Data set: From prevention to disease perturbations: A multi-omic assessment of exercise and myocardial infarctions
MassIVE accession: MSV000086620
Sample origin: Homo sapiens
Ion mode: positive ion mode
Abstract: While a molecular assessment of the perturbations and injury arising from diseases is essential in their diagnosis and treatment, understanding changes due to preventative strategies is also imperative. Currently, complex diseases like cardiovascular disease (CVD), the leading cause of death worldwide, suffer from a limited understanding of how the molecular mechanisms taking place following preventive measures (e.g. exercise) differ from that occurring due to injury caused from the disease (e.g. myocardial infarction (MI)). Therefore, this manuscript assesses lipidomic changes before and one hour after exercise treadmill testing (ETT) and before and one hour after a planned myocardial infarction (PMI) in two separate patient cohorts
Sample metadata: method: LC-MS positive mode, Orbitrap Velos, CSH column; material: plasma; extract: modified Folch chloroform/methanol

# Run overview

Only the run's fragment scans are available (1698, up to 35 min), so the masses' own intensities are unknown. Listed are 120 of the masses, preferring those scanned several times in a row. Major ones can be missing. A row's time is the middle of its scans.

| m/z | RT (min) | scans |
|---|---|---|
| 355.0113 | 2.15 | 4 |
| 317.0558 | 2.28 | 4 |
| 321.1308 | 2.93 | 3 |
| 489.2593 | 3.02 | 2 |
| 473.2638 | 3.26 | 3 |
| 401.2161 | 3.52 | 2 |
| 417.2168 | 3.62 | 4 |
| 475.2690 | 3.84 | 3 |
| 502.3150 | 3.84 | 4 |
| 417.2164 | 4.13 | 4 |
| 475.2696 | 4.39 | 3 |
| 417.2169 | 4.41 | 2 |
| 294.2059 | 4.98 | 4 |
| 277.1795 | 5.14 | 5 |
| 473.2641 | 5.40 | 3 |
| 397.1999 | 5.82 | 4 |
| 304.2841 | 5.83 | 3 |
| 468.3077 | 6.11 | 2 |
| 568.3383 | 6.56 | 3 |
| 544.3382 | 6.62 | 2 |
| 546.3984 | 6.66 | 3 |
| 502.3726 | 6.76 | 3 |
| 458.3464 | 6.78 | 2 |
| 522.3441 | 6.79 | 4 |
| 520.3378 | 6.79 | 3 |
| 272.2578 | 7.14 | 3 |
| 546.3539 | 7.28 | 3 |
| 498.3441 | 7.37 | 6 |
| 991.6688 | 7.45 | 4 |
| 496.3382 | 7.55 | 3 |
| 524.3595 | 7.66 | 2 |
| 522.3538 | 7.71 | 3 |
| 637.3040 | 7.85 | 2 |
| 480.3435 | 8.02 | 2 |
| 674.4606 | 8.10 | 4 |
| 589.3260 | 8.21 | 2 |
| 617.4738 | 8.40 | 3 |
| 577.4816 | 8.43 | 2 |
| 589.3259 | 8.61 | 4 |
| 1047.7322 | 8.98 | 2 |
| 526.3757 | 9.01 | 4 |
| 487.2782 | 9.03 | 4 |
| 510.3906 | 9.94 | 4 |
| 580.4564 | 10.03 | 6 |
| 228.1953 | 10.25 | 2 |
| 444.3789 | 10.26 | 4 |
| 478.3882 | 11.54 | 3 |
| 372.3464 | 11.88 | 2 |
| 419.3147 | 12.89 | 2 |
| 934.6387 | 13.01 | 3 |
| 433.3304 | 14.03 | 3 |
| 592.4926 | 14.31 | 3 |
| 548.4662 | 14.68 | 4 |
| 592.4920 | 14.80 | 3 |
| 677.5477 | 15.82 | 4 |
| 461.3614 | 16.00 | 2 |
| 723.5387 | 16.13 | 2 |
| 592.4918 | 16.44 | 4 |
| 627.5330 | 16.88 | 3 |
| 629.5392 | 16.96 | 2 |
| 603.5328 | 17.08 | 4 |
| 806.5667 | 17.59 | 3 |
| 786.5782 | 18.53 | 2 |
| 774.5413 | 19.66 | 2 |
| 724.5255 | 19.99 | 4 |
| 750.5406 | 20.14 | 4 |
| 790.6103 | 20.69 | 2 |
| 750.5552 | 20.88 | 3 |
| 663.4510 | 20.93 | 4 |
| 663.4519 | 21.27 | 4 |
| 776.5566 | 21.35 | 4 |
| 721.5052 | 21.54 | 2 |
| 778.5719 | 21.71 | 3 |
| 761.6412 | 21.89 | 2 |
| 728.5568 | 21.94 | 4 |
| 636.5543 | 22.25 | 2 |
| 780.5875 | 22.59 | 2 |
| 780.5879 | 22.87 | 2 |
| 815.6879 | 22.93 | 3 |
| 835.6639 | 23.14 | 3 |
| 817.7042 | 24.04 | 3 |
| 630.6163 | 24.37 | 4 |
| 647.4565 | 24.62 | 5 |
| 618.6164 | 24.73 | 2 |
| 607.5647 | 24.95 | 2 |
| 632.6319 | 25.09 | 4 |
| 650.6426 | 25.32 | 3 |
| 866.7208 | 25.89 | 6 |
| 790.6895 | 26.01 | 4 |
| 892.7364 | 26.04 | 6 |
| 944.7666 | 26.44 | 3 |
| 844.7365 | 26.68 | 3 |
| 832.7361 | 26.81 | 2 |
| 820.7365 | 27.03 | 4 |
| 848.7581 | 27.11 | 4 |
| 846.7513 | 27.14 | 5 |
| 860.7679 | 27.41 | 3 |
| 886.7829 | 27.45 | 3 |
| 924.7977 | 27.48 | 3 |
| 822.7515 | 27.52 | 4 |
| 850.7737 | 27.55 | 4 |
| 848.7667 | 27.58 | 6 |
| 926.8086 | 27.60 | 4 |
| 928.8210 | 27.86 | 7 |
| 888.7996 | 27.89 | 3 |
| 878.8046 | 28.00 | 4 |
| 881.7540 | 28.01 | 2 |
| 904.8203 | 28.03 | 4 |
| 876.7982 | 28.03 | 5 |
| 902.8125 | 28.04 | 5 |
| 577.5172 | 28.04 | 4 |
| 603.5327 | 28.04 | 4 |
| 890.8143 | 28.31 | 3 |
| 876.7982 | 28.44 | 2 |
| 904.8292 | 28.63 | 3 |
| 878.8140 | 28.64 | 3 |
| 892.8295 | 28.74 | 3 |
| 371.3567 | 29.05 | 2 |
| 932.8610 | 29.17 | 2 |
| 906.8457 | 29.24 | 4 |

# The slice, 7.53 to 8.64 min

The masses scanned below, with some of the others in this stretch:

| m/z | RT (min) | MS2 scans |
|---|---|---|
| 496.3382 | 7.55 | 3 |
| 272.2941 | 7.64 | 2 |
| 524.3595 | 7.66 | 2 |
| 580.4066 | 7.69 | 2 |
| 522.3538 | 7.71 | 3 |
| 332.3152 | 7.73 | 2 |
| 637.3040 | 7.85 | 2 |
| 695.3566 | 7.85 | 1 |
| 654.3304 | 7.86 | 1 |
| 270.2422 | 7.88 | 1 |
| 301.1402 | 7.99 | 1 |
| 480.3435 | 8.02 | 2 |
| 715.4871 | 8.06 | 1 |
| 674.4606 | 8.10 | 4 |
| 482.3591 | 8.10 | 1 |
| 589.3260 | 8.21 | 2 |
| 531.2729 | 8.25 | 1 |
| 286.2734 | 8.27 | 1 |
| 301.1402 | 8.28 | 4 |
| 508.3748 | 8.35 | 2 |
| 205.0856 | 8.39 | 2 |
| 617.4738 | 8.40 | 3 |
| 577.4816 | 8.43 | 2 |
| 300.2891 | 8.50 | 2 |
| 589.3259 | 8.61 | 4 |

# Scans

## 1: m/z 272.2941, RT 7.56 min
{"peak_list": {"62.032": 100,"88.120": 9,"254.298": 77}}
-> Best ion formula, uncertain: C17H38NO+. This scan alone may not settle the call.

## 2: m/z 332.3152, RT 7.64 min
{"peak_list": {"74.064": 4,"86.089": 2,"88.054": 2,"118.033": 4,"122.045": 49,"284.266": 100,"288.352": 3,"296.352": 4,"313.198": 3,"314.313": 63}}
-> Best ion formula, uncertain: C19H42NO3+. This scan alone may not settle the call.

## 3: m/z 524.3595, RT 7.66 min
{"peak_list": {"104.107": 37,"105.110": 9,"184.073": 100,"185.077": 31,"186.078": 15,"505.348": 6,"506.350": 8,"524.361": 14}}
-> Best ion formula, uncertain: C26H53NO7P+. What was isolated is the M+2 isotope of that ion.

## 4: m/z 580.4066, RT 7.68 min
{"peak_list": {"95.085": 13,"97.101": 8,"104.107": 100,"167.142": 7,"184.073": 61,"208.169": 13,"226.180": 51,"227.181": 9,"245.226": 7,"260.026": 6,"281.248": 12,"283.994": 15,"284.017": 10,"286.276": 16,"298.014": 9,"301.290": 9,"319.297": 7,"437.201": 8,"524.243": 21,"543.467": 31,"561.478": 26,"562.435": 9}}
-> Best ion formula, uncertain: C28H59N3O7P+. This scan alone may not settle the call.
Peak assignments:
301.290: C22H37+
281.248: C18H33O2+
245.226: C18H29+
226.180: C13H24NO2+
208.169: C13H22NO+
184.073: C5H15NO4P+
167.142: C11H19O+
104.107: C5H14NO+
97.101: C7H13+
95.085: C7H11+

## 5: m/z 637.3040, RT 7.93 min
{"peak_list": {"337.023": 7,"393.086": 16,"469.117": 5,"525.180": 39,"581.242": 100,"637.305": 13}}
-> Precursor loses C4H8 to 581.242. Tentative formulas, best first: C29H49O15+ 0.88. If right, neutral C29H48O15, [M+H]+. Under C29H49O15+: fragments: 581.242 C25H41O15+, 525.180 C21H33O15+, 469.117 C17H25O15+, 393.086 C11H21O15+. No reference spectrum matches.

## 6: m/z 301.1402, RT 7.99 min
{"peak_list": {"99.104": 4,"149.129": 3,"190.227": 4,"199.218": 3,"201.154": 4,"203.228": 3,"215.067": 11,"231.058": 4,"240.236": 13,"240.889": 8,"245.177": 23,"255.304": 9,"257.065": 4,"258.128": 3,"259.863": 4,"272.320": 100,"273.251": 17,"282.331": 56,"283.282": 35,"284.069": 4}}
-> Best ion formula, uncertain: C16H22NaO4+. Another ion of the same compound would help confirm this.

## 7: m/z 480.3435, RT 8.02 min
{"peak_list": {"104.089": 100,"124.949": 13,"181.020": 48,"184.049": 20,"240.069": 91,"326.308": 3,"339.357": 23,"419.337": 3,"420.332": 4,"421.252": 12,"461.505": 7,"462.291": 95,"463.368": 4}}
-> Best ion formula, uncertain: C24H51NO6P+. This scan alone may not settle the call.

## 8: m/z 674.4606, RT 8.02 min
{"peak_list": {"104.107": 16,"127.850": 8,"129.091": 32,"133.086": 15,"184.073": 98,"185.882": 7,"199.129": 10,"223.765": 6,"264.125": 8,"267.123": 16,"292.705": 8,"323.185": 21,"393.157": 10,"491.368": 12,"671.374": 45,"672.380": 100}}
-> Small ions: 133.086 C6H13O3+, 129.091 C7H13O2+, 104.107 C5H14NO+. Formula: undetermined. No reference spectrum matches.

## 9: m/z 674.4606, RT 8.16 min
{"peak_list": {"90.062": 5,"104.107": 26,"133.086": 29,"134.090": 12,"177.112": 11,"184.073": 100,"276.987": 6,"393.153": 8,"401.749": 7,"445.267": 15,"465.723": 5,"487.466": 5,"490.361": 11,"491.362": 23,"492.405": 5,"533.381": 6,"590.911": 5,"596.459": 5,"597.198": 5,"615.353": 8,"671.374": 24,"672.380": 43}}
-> Small ions: 133.086 C6H13O3+, 104.107 C5H14NO+. Formula: undetermined. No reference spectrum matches.

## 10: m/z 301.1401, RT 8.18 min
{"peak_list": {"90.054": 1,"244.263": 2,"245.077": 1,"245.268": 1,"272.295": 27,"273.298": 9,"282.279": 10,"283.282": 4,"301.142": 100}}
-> Best ion formula, uncertain: C16H22NaO4+. Another ion of the same compound would help confirm this.

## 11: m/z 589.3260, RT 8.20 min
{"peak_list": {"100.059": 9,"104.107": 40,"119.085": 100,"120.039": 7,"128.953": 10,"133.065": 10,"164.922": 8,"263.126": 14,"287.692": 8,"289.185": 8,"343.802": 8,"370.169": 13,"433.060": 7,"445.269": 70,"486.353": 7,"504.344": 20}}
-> Small ions: 119.085 C9H11+, 104.107 C5H14NO+. Formula: undetermined. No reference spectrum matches.

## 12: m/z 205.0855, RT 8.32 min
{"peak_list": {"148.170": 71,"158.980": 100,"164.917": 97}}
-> Best ion formula, uncertain: C12H13O3+. This scan alone may not settle the call.

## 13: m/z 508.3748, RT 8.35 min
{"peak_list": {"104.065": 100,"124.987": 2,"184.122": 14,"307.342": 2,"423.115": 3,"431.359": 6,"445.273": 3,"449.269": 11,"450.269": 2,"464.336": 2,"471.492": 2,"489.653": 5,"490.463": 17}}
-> Best ion formula, uncertain: C26H55NO6P+. This scan alone may not settle the call. Some main peaks are unassigned, so the spectrum may be mixed.

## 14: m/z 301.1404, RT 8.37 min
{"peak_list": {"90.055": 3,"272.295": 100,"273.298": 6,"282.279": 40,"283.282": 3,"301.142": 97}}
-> Ion formula C16H22NaO4+; adduct and structure open. Another ion of the same compound would help confirm this.

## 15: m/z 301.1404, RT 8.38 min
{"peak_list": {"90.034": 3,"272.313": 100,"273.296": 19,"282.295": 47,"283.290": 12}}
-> Best ion formula, uncertain: C16H22NaO4+. Some main peaks are unassigned, so the spectrum may be mixed.

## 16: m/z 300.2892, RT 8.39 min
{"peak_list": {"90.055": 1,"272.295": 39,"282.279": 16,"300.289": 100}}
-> Ion C18H38NO2+, likely [M+H]+ of C18H37NO2; structure open.
Peak assignments:
300.289: C18H38NO2+ precursor
282.279: C18H36NO+ (loss of H2O)
272.295: C17H38NO+ (loss of CO)

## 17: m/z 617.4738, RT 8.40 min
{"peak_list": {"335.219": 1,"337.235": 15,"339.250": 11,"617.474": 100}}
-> Best ion formula, uncertain: C36H66NaO6+.
Peak assignments:
617.474: C36H66NaO6+ precursor
339.250: C18H36NaO4+
337.235: C18H34NaO4+
335.219: C18H32NaO4+

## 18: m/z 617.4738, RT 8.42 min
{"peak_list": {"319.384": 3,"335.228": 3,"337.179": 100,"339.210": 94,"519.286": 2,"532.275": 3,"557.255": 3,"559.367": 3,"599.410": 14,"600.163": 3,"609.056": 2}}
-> Best ion formula, uncertain: C36H66NaO6+. This scan alone may not settle the call.

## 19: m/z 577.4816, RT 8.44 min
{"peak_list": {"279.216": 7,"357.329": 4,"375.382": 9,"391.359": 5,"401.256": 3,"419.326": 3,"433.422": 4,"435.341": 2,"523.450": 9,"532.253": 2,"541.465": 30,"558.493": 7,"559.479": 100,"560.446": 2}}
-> Best ion formula, uncertain: C36H65O5+.

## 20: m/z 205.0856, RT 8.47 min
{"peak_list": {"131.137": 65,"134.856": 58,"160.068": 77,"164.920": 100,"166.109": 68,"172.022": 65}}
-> Best ion formula, uncertain: C12H13O3+. This scan alone may not settle the call.

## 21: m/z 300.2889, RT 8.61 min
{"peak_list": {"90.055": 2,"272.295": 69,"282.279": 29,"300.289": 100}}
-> Ion C18H38NO2+, likely [M+H]+ of C18H37NO2; structure open.
Peak assignments:
300.289: C18H38NO2+ precursor
282.279: C18H36NO+ (loss of H2O)
272.295: C17H38NO+ (loss of CO)

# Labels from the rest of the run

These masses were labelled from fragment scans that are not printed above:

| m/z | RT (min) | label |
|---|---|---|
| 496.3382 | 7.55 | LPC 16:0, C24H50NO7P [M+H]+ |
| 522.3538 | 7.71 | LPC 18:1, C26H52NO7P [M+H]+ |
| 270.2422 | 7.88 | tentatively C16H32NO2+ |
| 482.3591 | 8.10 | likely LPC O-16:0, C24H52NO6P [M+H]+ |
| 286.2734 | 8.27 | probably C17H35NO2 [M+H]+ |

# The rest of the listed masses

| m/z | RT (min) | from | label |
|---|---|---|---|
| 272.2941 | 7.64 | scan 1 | tentatively C17H38NO+ |
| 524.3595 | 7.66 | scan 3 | perhaps an isotope peak of C26H53NO7P+ |
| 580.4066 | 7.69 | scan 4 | tentatively C28H59N3O7P+ |
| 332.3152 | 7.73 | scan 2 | tentatively C19H42NO3+ |
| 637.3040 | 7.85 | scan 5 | unknown |
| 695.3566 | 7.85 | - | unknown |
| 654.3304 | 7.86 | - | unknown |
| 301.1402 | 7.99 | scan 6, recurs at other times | tentatively C16H22NaO4+ (perhaps background, or a peak's tail) |
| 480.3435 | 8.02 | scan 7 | tentatively C24H51NO6P+ |
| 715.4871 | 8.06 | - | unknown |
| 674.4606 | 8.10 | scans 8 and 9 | unknown |
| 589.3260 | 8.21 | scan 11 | unknown |
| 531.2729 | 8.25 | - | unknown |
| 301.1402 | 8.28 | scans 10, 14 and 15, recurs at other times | tentatively C16H22NaO4+ (perhaps background, or a peak's tail) |
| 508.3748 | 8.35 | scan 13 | tentatively C26H55NO6P+ (the spectrum may be mixed) |
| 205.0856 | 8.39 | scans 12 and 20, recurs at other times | tentatively C12H13O3+ (perhaps background, or a peak's tail) |
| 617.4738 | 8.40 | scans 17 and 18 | tentatively C36H66NaO6+ |
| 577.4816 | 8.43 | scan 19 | tentatively C36H65O5+ |
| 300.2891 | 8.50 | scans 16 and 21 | probably C18H37NO2 [M+H]+ |
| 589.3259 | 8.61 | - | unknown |